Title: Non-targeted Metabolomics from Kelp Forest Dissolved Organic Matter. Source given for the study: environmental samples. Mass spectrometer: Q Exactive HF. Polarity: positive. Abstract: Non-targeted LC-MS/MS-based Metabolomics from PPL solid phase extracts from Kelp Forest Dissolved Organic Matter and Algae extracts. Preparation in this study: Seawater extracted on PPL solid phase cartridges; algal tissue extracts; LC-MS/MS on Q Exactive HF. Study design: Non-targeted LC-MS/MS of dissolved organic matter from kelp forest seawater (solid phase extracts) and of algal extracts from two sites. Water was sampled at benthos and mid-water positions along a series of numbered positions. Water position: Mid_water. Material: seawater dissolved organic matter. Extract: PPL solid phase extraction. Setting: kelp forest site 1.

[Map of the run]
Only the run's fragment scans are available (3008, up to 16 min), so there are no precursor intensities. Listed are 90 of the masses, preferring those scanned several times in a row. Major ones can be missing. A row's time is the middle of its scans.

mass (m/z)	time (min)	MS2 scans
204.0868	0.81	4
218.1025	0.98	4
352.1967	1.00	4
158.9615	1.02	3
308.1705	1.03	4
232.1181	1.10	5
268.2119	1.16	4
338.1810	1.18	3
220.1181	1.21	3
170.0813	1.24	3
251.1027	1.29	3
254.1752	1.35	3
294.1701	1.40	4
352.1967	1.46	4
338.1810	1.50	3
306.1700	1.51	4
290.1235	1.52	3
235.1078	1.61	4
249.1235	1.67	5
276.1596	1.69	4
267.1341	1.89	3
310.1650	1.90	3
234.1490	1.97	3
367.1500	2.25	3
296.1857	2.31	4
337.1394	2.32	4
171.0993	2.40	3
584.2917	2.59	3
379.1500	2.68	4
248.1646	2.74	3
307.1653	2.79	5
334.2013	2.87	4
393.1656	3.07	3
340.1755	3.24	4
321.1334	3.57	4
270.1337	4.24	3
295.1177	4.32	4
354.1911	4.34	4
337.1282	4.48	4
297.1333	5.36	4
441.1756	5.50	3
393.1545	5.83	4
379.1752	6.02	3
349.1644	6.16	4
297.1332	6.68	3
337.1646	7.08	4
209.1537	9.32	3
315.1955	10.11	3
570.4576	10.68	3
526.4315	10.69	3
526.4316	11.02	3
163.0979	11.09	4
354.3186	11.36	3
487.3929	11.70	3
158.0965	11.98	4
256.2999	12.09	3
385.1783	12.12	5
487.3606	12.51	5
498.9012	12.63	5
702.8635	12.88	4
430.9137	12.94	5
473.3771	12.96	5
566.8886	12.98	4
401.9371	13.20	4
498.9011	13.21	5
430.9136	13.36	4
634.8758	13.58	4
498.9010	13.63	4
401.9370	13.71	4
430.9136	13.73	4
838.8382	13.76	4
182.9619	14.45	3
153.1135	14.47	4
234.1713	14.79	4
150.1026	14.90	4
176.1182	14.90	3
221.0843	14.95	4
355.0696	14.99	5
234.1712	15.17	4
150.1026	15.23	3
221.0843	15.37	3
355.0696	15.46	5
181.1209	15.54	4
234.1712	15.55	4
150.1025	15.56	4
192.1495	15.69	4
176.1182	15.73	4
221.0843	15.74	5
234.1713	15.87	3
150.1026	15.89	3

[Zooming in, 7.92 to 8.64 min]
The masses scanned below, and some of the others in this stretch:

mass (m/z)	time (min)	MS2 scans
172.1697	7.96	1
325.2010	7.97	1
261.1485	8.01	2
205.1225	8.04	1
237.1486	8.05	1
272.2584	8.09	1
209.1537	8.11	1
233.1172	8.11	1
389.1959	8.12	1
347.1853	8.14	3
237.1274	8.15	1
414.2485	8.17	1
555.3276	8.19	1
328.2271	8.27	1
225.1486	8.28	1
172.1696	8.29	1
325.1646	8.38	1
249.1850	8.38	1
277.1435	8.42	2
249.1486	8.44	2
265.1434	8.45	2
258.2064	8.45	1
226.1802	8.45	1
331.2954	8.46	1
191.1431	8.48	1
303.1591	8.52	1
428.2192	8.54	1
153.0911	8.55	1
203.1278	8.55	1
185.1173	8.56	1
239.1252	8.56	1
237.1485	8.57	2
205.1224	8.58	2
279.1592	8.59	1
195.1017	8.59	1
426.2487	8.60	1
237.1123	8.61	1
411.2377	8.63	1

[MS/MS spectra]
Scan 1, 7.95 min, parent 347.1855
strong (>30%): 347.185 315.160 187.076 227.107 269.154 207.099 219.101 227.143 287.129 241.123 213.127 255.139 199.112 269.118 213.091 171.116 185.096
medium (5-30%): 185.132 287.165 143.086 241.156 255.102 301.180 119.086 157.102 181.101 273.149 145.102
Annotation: Composition C20H27O5+; not identified further. Estimated probability 0.99.
Structure candidates for C20H26O5 [M+H]+, most likely first: 6% gibberellin A4 methyl ester, C=C1CC23CC1CCC2C12CCC(O)C(C)(C(=O)O1)C2C3C(=O)OC | 6% debromohamigeran A, COC(=O)C1(O)C(=O)c2c(O)cc(C)cc2C2C(C(C)C)CCC21C | 88% none of these
Annotated peaks: 347.185 = C20H27O5+ precursor | 315.160 = C19H23O4+ (loss of CH4O) | 301.180 = C19H25O3+ (loss of CH2O2) | 287.165 = C18H23O3+ (loss of C2H4O2) | 287.129 = C17H19O4+ (loss of C3H8O) | 273.149 = C17H21O3+ (loss of C3H6O2) | 269.154 = C18H21O2+ (loss of C2H6O3) | 269.118 = C17H17O3+ | 255.139 = C17H19O2+ (loss of C3H8O3) | 241.123 = C16H17O2+ (loss of C4H10O3) | 227.143 = C16H19O+ (loss of C4H8O4) | 227.107 = C15H15O2+ (loss of C5H12O3) | 219.101 = C13H15O3+ (loss of C7H12O2) | 213.127 = C15H17O+ (loss of C5H10O4) | 213.091 = C14H13O2+ (loss of C6H14O3) | 199.112 = C14H15O+ (loss of C6H12O4) | 187.076 = C12H11O2+ (loss of C8H16O3) | 185.132 = C14H17+ (loss of C6H10O5) | 185.096 = C13H13O+ (loss of C7H14O4) | 181.101 = C14H13+ (loss of C6H14O5) | 171.116 = C13H15+ (loss of C7H12O5) | 157.102 = C12H13+ (loss of C8H14O5) | 145.102 = C11H13+ | 143.086 = C11H11+ | 119.086 = C9H11+

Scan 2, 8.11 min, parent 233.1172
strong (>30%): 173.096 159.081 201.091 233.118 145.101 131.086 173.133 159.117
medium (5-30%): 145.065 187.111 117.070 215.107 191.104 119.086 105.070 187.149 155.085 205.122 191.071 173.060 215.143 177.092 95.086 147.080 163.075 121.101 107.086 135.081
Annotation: Composition C14H17O3+; not identified further. Estimated probability 1.00.
Annotated peaks: 233.118 = C14H17O3+ precursor | 215.107 = C14H15O2+ (loss of H2O) | 205.122 = C13H17O2+ (loss of CO) | 201.091 = C13H13O2+ (loss of CH4O) | 191.071 = C11H11O3+ (loss of C3H6) | 187.111 = C13H15O+ (loss of CH2O2) | 177.092 = C11H13O2+ (loss of C3H4O) | 173.096 = C12H13O+ (loss of C2H4O2) | 173.060 = C11H9O2+ (loss of C3H8O) | 163.075 = C10H11O2+ (loss of C4H6O) | 159.117 = C12H15+ (loss of C2H2O3) | 159.081 = C11H11O+ (loss of C3H6O2) | 155.085 = C12H11+ (loss of C2H6O3) | 147.080 = C10H11O+ (loss of C4H6O2) | 145.101 = C11H13+ (loss of C3H4O3) | 145.065 = C10H9O+ (loss of C4H8O2) | 135.081 = C9H11O+ (loss of C5H6O2) | 131.086 = C10H11+ (loss of C4H6O3) | 121.101 = C9H13+ (loss of C5H4O3) | 119.086 = C9H11+ (loss of C5H6O3) | 117.070 = C9H9+ (loss of C5H8O3) | 107.086 = C8H11+ (loss of C6H6O3) | 105.070 = C8H9+ (loss of C6H8O3) | 95.086 = C7H11+ (loss of C7H6O3)

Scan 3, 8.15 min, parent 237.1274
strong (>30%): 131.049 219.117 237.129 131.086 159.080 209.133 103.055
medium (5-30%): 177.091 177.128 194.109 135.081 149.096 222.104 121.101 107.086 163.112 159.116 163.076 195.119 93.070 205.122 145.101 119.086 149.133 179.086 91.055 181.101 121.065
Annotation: Composition C17H17O+; not identified further. Estimated probability 1.00.
Annotated peaks: 237.129 = C17H17O+ precursor | 222.104 = C16H14O+• | 219.117 = C17H15+ (loss of H2O) | 209.133 = C16H17+ (loss of CO) | 194.109 = C15H14+• | 181.101 = C14H13+ (loss of C3H4O) | 179.086 = C14H11+ (loss of C3H6O) | 159.080 = C11H11O+ (loss of C6H6) | 149.096 = C10H13O+ (loss of C7H4) | 145.101 = C11H13+ (loss of C6H4O) | 135.081 = C9H11O+ (loss of C8H6) | 131.086 = C10H11+ (loss of C7H6O) | 131.049 = C9H7O+ (loss of C8H10) | 121.101 = C9H13+ (loss of C8H4O) | 121.065 = C8H9O+ (loss of C9H8) | 119.086 = C9H11+ (loss of C8H6O) | 107.086 = C8H11+ (loss of C9H6O) | 103.055 = C8H7+ (loss of C9H10O) | 93.070 = C7H9+ (loss of C10H8O) | 91.055 = C7H7+ (loss of C10H10O)

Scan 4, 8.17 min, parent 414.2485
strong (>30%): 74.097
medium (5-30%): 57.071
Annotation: Tentative composition C21H36NO7+. Another ion of the same compound would help confirm this. Estimated probability 0.50.
Annotated peaks: 74.097 = C4H12N+ | 57.071 = C4H9+

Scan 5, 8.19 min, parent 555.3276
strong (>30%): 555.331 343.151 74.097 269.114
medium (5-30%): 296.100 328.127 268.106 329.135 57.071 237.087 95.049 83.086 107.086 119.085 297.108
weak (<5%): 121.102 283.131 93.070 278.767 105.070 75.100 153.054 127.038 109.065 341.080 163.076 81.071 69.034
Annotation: Tentative formulas, best first: C28H47N2O9+ 0.57. If C28H47N2O9+: fragments: 343.151 C15H23N2O7+, 329.135 C14H21N2O7+, 297.108 C13H17N2O6+, 269.114 C12H17N2O5+, 237.087 C11H13N2O4+, 163.076 C10H11O2+, 153.054 C8H9O3+, 121.102 C9H13+, 119.085 C9H11+, 109.065 C7H9O+, 107.086 C8H11+, 105.070 C8H9+, 95.049 C6H7O+, 93.070 C7H9+, 83.086 C6H11+, 81.071 C6H9+, 74.097 C4H12N+, 69.034 C4H5O+, 57.071 C4H9+.

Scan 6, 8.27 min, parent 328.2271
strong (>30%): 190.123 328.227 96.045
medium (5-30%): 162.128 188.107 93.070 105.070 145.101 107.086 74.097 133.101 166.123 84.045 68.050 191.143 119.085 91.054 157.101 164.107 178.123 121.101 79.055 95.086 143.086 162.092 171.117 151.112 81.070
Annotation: Composition C21H30NO2+; not identified further. Estimated probability 0.99.
Annotated peaks: 328.227 = C21H30NO2+ precursor | 191.143 = C13H19O+ (loss of C8H11NO) | 190.123 = C12H16NO+ (loss of C9H14O) | 188.107 = C12H14NO+ (loss of C9H16O) | 178.123 = C11H16NO+ (loss of C10H14O) | 171.117 = C13H15+ (loss of C8H15NO2) | 166.123 = C10H16NO+ (loss of C11H14O) | 164.107 = C10H14NO+ (loss of C11H16O) | 162.128 = C11H16N+ (loss of C10H14O2) | 162.092 = C10H12NO+ (loss of C11H18O) | 157.101 = C12H13+ (loss of C9H17NO2) | 151.112 = C10H15O+ (loss of C11H15NO) | 145.101 = C11H13+ (loss of C10H17NO2) | 143.086 = C11H11+ (loss of C10H19NO2) | 133.101 = C10H13+ (loss of C11H17NO2) | 121.101 = C9H13+ | 119.085 = C9H11+ | 107.086 = C8H11+ | 105.070 = C8H9+ | 96.045 = C5H6NO+ | 95.086 = C7H11+ | 93.070 = C7H9+ | 91.054 = C7H7+ | 84.045 = C4H6NO+ | 81.070 = C6H9+ | 79.055 = C6H7+ | 74.097 = C4H12N+ | 68.050 = C4H6N+

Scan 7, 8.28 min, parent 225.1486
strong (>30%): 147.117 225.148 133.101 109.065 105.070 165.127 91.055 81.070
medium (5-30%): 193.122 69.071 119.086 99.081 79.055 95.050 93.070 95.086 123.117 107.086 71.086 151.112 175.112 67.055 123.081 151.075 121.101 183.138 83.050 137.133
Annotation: Ion C13H21O3+, likely [M+H]+ of C13H20O3; structure open. Estimated probability 0.99.
Structure candidates for C13H20O3 [M+H]+, most likely first: 21% Methyl jasmonate, CCC=CCC1C(=O)CCC1CC(=O)OC | 79% none of these
Annotated peaks: 225.148 = C13H21O3+ precursor | 193.122 = C12H17O2+ (loss of CH4O) | 183.138 = C11H19O2+ (loss of C2H2O) | 175.112 = C12H15O+ | 165.127 = C11H17O+ (loss of C2H4O2) | 151.112 = C10H15O+ (loss of C3H6O2) | 151.075 = C9H11O2+ (loss of C4H10O) | 147.117 = C11H15+ (loss of C2H6O3) | 137.133 = C10H17+ (loss of C3H4O3) | 133.101 = C10H13+ (loss of C3H8O3) | 123.117 = C9H15+ (loss of C4H6O3) | 123.081 = C8H11O+ (loss of C5H10O2) | 121.101 = C9H13+ (loss of C4H8O3) | 119.086 = C9H11+ (loss of C4H10O3) | 109.065 = C7H9O+ (loss of C6H12O2) | 107.086 = C8H11+ (loss of C5H10O3) | 105.070 = C8H9+ (loss of C5H12O3) | 99.081 = C6H11O+ (loss of C7H10O2) | 95.086 = C7H11+ (loss of C6H10O3) | 95.050 = C6H7O+ (loss of C7H14O2) | 93.070 = C7H9+ (loss of C6H12O3) | 91.055 = C7H7+ (loss of C6H14O3) | 83.050 = C5H7O+ (loss of C8H14O2) | 81.070 = C6H9+ (loss of C7H12O3) | 79.055 = C6H7+ (loss of C7H14O3) | 71.086 = C5H11+ (loss of C8H10O3) | 69.071 = C5H9+ (loss of C8H12O3) | 67.055 = C5H7+ (loss of C8H14O3)

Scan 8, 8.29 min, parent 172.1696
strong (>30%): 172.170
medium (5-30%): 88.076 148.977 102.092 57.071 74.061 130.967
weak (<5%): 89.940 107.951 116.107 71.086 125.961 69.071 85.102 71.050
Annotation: Ion C10H22NO+, likely [M+H]+ of C10H21NO; structure open. Estimated probability 0.99.
Structure candidates for C10H21NO [M+H]+, most likely first: 42% Decanamide, CCCCCCCCCC(N)=O | 58% none of these
Annotated peaks: 172.170 = C10H22NO+ precursor | 116.107 = C6H14NO+ (loss of C4H8) | 102.092 = C5H12NO+ (loss of C5H10) | 88.076 = C4H10NO+ (loss of C6H12) | 85.102 = C6H13+ (loss of C4H9NO) | 74.061 = C3H8NO+ (loss of C7H14) | 71.086 = C5H11+ (loss of C5H11NO) | 71.050 = C4H7O+ (loss of C6H15N) | 69.071 = C5H9+ (loss of C5H13NO) | 57.071 = C4H9+ (loss of C6H13NO)

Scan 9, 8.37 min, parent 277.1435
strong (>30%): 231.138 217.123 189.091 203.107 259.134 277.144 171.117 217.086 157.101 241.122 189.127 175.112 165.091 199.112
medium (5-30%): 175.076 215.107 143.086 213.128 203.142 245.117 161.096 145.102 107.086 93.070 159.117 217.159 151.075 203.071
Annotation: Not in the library, but it fragments like Terrecyclic Acid (C=C1C(=O)CC2C3CCC(C(=O)O)C12CC3(C)C) offset by +27.9949 = +CO. So [M+H]+ of C16H20O4. The scaffold is a hypothesis.
Annotated peaks: 277.144 = C16H21O4+ precursor | 259.134 = C16H19O3+ (loss of H2O) | 241.122 = C16H17O2+ (loss of 2 H2O) | 231.138 = C15H19O2+ (loss of CH2O2) | 217.123 = C14H17O2+ (loss of C2H4O2) | 213.128 = C15H17O+ (loss of CH2O2 + H2O) | 203.107 = C13H15O2+ (loss of C3H6O2) | 203.071 = C12H11O3+ (loss of C4H10O) | 199.112 = C14H15O+ (loss of C2H6O3) | 189.127 = C13H17O+ (loss of C3H4O3) | 189.091 = C12H13O2+ (loss of C4H8O2) | 175.112 = C12H15O+ (loss of C4H6O3) | 175.076 = C11H11O2+ (loss of C5H10O2) | 171.117 = C13H15+ (loss of C3H6O4) | 165.091 = C10H13O2+ (loss of C6H8O2) | 161.096 = C11H13O+ (loss of C5H8O3) | 159.117 = C12H15+ (loss of C4H6O4) | 157.101 = C12H13+ (loss of C4H8O4) | 151.075 = C9H11O2+ (loss of C7H10O2) | 145.102 = C11H13+ (loss of C5H8O4) | 143.086 = C11H11+ (loss of C5H10O4) | 107.086 = C8H11+ (loss of C8H10O4) | 93.070 = C7H9+ (loss of C9H12O4)

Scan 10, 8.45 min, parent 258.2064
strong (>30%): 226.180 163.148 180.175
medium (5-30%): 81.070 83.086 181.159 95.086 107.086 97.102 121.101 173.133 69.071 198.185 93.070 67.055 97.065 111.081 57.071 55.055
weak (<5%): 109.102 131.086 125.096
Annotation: Ion C14H28NO3+, likely [M+H]+ of C14H27NO3; structure open. Estimated probability 0.99.
Structure candidates for C14H27NO3 [M+H]+, most likely first: 9% COC(=O)CCCCCCCCCCCC(N)=O (in silico) | 3% 14-amino-14-oxotetradecanoic acid, NC(=O)CCCCCCCCCCCCC(=O)O (in silico) | 88% none of these
Annotated peaks: 226.180 = C13H24NO2+ (loss of CH4O) | 198.185 = C12H24NO+ (loss of C2H4O2) | 181.159 = C12H21O+ (loss of C2H7NO2) | 180.175 = C12H22N+ (loss of C2H6O3) | 173.133 = C13H17+ | 163.148 = C12H19+ | 131.086 = C10H11+ | 125.096 = C8H13O+ (loss of C6H15NO2) | 121.101 = C9H13+ | 111.081 = C7H11O+ (loss of C7H17NO2) | 109.102 = C8H13+ (loss of C6H15NO3) | 107.086 = C8H11+ | 97.102 = C7H13+ (loss of C7H15NO3) | 97.065 = C6H9O+ (loss of C8H19NO2) | 95.086 = C7H11+ (loss of C7H17NO3) | 93.070 = C7H9+ | 83.086 = C6H11+ (loss of C8H17NO3) | 81.070 = C6H9+ (loss of C8H19NO3) | 69.071 = C5H9+ (loss of C9H19NO3) | 67.055 = C5H7+ (loss of C9H21NO3) | 57.071 = C4H9+ | 55.055 = C4H7+

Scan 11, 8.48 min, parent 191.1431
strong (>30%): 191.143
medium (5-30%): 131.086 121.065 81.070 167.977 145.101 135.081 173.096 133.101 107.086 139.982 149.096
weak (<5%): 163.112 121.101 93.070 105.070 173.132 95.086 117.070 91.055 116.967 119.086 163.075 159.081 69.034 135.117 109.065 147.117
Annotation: Composition C13H19O+; not identified further. Estimated probability 0.98.
Annotated peaks: 191.143 = C13H19O+ precursor | 173.132 = C13H17+ (loss of H2O) | 163.112 = C11H15O+ (loss of C2H4) | 149.096 = C10H13O+ (loss of C3H6) | 147.117 = C11H15+ (loss of C2H4O) | 145.101 = C11H13+ (loss of C2H6O) | 135.117 = C10H15+ (loss of C3H4O) | 135.081 = C9H11O+ (loss of C4H8) | 133.101 = C10H13+ (loss of C3H6O) | 131.086 = C10H11+ (loss of C3H8O) | 121.101 = C9H13+ (loss of C4H6O) | 121.065 = C8H9O+ (loss of C5H10) | 119.086 = C9H11+ (loss of C4H8O) | 117.070 = C9H9+ (loss of C4H10O) | 109.065 = C7H9O+ (loss of C6H10) | 107.086 = C8H11+ (loss of C5H8O) | 105.070 = C8H9+ (loss of C5H10O) | 95.086 = C7H11+ (loss of C6H8O) | 93.070 = C7H9+ (loss of C6H10O) | 91.055 = C7H7+ (loss of C6H12O) | 81.070 = C6H9+ (loss of C7H10O) | 69.034 = C4H5O+ (loss of C9H14)

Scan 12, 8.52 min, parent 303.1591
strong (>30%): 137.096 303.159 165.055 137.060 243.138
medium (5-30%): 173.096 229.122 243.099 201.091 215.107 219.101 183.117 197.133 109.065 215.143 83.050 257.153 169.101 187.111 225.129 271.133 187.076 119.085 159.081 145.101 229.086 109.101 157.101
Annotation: Composition C18H23O4+; not identified further. Estimated probability 0.99.
Annotated peaks: 303.159 = C18H23O4+ precursor | 271.133 = C17H19O3+ (loss of CH4O) | 257.153 = C17H21O2+ (loss of CH2O2) | 243.138 = C16H19O2+ (loss of C2H4O2) | 229.122 = C15H17O2+ (loss of C3H6O2) | 229.086 = C14H13O3+ (loss of C4H10O) | 215.143 = C15H19O+ (loss of C3H4O3) | 215.107 = C14H15O2+ (loss of C4H8O2) | 201.091 = C13H13O2+ (loss of C5H10O2) | 197.133 = C15H17+ (loss of C3H6O4) | 187.076 = C12H11O2+ (loss of C6H12O2) | 183.117 = C14H15+ (loss of C4H8O4) | 173.096 = C12H13O+ (loss of C6H10O3) | 169.101 = C13H13+ (loss of C5H10O4) | 165.055 = C9H9O3+ (loss of C9H14O) | 159.081 = C11H11O+ (loss of C7H12O3) | 157.101 = C12H13+ (loss of C6H10O4) | 145.101 = C11H13+ (loss of C7H10O4) | 137.096 = C9H13O+ (loss of C9H10O3) | 137.060 = C8H9O2+ (loss of C10H14O2) | 119.085 = C9H11+ (loss of C9H12O4) | 109.101 = C8H13+ (loss of C10H10O4) | 109.065 = C7H9O+ (loss of C11H14O3) | 83.050 = C5H7O+

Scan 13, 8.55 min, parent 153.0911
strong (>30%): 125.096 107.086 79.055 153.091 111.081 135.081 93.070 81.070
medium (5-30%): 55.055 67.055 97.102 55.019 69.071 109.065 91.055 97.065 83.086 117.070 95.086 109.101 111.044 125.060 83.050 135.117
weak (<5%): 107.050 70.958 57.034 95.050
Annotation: Composition C9H13O2+; not identified further. May be an in-source fragment. Estimated probability 1.00.
Annotated peaks: 153.091 = C9H13O2+ precursor | 135.081 = C9H11O+ (loss of H2O) | 125.096 = C8H13O+ (loss of CO) | 125.060 = C7H9O2+ (loss of C2H4) | 117.070 = C9H9+ (loss of 2 H2O) | 111.081 = C7H11O+ (loss of C2H2O) | 111.044 = C6H7O2+ (loss of C3H6) | 109.101 = C8H13+ (loss of CO2) | 109.065 = C7H9O+ (loss of C2H4O) | 107.086 = C8H11+ (loss of CH2O2) | 107.050 = C7H7O+ (loss of C2H6O) | 97.102 = C7H13+ (loss of C2O2) | 97.065 = C6H9O+ (loss of C3H4O) | 95.086 = C7H11+ (loss of C2H2O2) | 95.050 = C6H7O+ (loss of C3H6O) | 93.070 = C7H9+ (loss of C2H4O2) | 91.055 = C7H7+ (loss of C2H6O2) | 83.086 = C6H11+ (loss of C3H2O2) | 83.050 = C5H7O+ (loss of C4H6O) | 81.070 = C6H9+ (loss of C3H4O2) | 79.055 = C6H7+ (loss of C3H6O2) | 69.071 = C5H9+ (loss of C4H4O2) | 67.055 = C5H7+ (loss of C4H6O2) | 57.034 = C3H5O+ (loss of C6H8O) | 55.055 = C4H7+ (loss of C5H6O2) | 55.019 = C3H3O+ (loss of C6H10O)

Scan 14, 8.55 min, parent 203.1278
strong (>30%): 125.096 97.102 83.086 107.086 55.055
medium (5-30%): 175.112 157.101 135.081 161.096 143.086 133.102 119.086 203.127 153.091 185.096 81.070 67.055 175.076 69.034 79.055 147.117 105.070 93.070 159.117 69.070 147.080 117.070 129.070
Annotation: [M+H]+ of C10H18O4; best candidate, uncertain: COC(=O)CCCCCCCC(=O)O. Estimated probability 0.63.
Structure candidates for C10H18O4 [M+H]+, most likely first: 63% COC(=O)CCCCCCCC(=O)O | 9% Sebacic acid, O=C(O)CCCCCCCCC(=O)O | 28% none of these
Annotated peaks: 203.127 = C10H19O4+ precursor | 153.091 = C9H13O2+ | 135.081 = C9H11O+ | 125.096 = C8H13O+ (loss of C2H6O3) | 119.086 = C9H11+ | 117.070 = C9H9+ | 107.086 = C8H11+ | 105.070 = C8H9+ | 97.102 = C7H13+ (loss of C3H6O4) | 93.070 = C7H9+ | 83.086 = C6H11+ (loss of C4H8O4) | 81.070 = C6H9+ (loss of C4H10O4) | 79.055 = C6H7+ | 69.070 = C5H9+ (loss of C5H10O4) | 69.034 = C4H5O+ (loss of C6H14O3) | 67.055 = C5H7+ (loss of C5H12O4) | 55.055 = C4H7+ (loss of C6H12O4)

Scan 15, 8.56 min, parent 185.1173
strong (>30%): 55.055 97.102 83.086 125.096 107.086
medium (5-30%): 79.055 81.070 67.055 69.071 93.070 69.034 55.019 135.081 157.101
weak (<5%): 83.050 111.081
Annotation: Elutes with scan 14, and together they fit one molecule, C10H18O4, as [M+H]+ there and [M+H-H2O]+ here. The ion is then C10H17O3+.
Annotated peaks: 135.081 = C9H11O+ | 125.096 = C8H13O+ (loss of C2H4O2) | 111.081 = C7H11O+ (loss of C3H6O2) | 107.086 = C8H11+ (loss of C2H6O3) | 97.102 = C7H13+ (loss of C3H4O3) | 93.070 = C7H9+ (loss of C3H8O3) | 83.086 = C6H11+ (loss of C4H6O3) | 83.050 = C5H7O+ (loss of C5H10O2) | 81.070 = C6H9+ (loss of C4H8O3) | 79.055 = C6H7+ (loss of C4H10O3) | 69.071 = C5H9+ (loss of C5H8O3) | 69.034 = C4H5O+ (loss of C6H12O2) | 67.055 = C5H7+ (loss of C5H10O3) | 55.055 = C4H7+ (loss of C6H10O3) | 55.019 = C3H3O+ (loss of C7H14O2)

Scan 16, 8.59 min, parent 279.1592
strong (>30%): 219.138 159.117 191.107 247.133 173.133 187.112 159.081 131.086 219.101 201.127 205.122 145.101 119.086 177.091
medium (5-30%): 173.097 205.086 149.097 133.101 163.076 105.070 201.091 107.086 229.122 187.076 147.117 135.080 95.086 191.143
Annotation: Composition C16H23O4+; not identified further. Estimated probability 1.00.
Annotated peaks: 247.133 = C15H19O3+ (loss of CH4O) | 229.122 = C15H17O2+ | 219.138 = C14H19O2+ (loss of C2H4O2) | 219.101 = C13H15O3+ (loss of C3H8O) | 205.122 = C13H17O2+ (loss of C3H6O2) | 205.086 = C12H13O3+ (loss of C4H10O) | 201.127 = C14H17O+ (loss of C2H6O3) | 201.091 = C13H13O2+ | 191.143 = C13H19O+ (loss of C3H4O3) | 191.107 = C12H15O2+ (loss of C4H8O2) | 187.112 = C13H15O+ (loss of C3H8O3) | 177.091 = C11H13O2+ (loss of C5H10O2) | 173.133 = C13H17+ (loss of C3H6O4) | 173.097 = C12H13O+ (loss of C4H10O3) | 163.076 = C10H11O2+ (loss of C6H12O2) | 159.117 = C12H15+ (loss of C4H8O4) | 159.081 = C11H11O+ (loss of C5H12O3) | 149.097 = C10H13O+ (loss of C6H10O3) | 147.117 = C11H15+ (loss of C5H8O4) | 145.101 = C11H13+ (loss of C5H10O4) | 135.080 = C9H11O+ (loss of C7H12O3) | 133.101 = C10H13+ (loss of C6H10O4) | 131.086 = C10H11+ (loss of C6H12O4) | 119.086 = C9H11+ (loss of C7H12O4) | 107.086 = C8H11+ (loss of C8H12O4) | 105.070 = C8H9+ (loss of C8H14O4) | 95.086 = C7H11+ (loss of C9H12O4)

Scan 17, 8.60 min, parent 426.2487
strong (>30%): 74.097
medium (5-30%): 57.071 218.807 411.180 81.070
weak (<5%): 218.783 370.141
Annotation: By mass alone: 81.070 C6H9+, 74.097 C4H12N+. Tentative formulas, best first: C22H36NO7+ 0.34.

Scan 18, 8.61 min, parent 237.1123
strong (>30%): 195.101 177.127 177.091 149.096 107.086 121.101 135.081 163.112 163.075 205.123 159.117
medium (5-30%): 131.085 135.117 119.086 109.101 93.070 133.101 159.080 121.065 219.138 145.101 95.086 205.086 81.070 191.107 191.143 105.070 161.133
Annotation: Composition C13H17O4+; not identified further. Estimated probability 0.99.
Annotated peaks: 205.086 = C12H13O3+ (loss of CH4O) | 191.107 = C12H15O2+ (loss of CH2O2) | 177.091 = C11H13O2+ (loss of C2H4O2) | 163.112 = C11H15O+ (loss of C2H2O3) | 163.075 = C10H11O2+ (loss of C3H6O2) | 159.117 = C12H15+ (loss of CH2O4) | 159.080 = C11H11O+ (loss of C2H6O3) | 149.096 = C10H13O+ (loss of C3H4O3) | 145.101 = C11H13+ (loss of C2H4O4) | 135.117 = C10H15+ (loss of C3H2O4) | 135.081 = C9H11O+ (loss of C4H6O3) | 133.101 = C10H13+ (loss of C3H4O4) | 131.085 = C10H11+ (loss of C3H6O4) | 121.101 = C9H13+ (loss of C4H4O4) | 121.065 = C8H9O+ (loss of C5H8O3) | 119.086 = C9H11+ (loss of C4H6O4) | 109.101 = C8H13+ (loss of C5H4O4) | 107.086 = C8H11+ (loss of C5H6O4) | 105.070 = C8H9+ (loss of C5H8O4) | 95.086 = C7H11+ (loss of C6H6O4) | 93.070 = C7H9+ (loss of C6H8O4) | 81.070 = C6H9+ (loss of C7H8O4)

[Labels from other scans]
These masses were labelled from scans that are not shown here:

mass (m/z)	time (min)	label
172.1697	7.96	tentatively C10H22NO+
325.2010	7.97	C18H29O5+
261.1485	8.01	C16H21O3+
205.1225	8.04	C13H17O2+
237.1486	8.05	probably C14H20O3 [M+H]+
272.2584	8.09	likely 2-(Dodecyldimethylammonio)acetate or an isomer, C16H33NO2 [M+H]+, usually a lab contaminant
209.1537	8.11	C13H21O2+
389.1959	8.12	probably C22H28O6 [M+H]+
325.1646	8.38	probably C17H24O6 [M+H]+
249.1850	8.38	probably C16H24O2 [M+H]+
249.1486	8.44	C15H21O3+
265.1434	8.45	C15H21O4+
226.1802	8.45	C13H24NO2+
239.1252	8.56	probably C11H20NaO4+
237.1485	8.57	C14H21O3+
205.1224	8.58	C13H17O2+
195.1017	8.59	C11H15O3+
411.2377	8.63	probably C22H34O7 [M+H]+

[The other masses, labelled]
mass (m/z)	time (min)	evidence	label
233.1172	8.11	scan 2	C14H17O3+
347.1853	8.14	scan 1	C20H27O5+
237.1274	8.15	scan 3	C17H17O+
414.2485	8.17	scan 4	tentatively C21H36NO7+
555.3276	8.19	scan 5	no label
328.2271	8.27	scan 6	C21H30NO2+
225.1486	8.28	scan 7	probably C13H20O3 [M+H]+
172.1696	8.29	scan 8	probably C10H21NO [M+H]+
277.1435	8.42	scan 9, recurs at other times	probably C16H20O4 [M+H]+ (perhaps background, or a peak's tail)
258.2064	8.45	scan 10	probably C14H27NO3 [M+H]+
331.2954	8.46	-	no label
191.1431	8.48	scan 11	C13H19O+
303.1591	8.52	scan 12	C18H23O4+
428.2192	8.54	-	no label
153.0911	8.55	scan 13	C9H13O2+
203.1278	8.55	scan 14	tentatively COC(=O)CCCCCCCC(=O)O, C10H18O4 [M+H]+
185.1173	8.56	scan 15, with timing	probably [M+H-H2O]+ of the molecule that gives 203.1278 (tentatively COC(=O)CCCCCCCC(=O)O)
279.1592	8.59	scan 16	C16H23O4+
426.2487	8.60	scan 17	no label
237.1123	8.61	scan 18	C13H17O4+

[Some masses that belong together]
- At 8.55 min, 2 masses probably come from one molecule, tentatively COC(=O)CCCCCCCC(=O)O (C10H18O4): 203.1278 [M+H]+ and 185.1173 [M+H-H2O]+.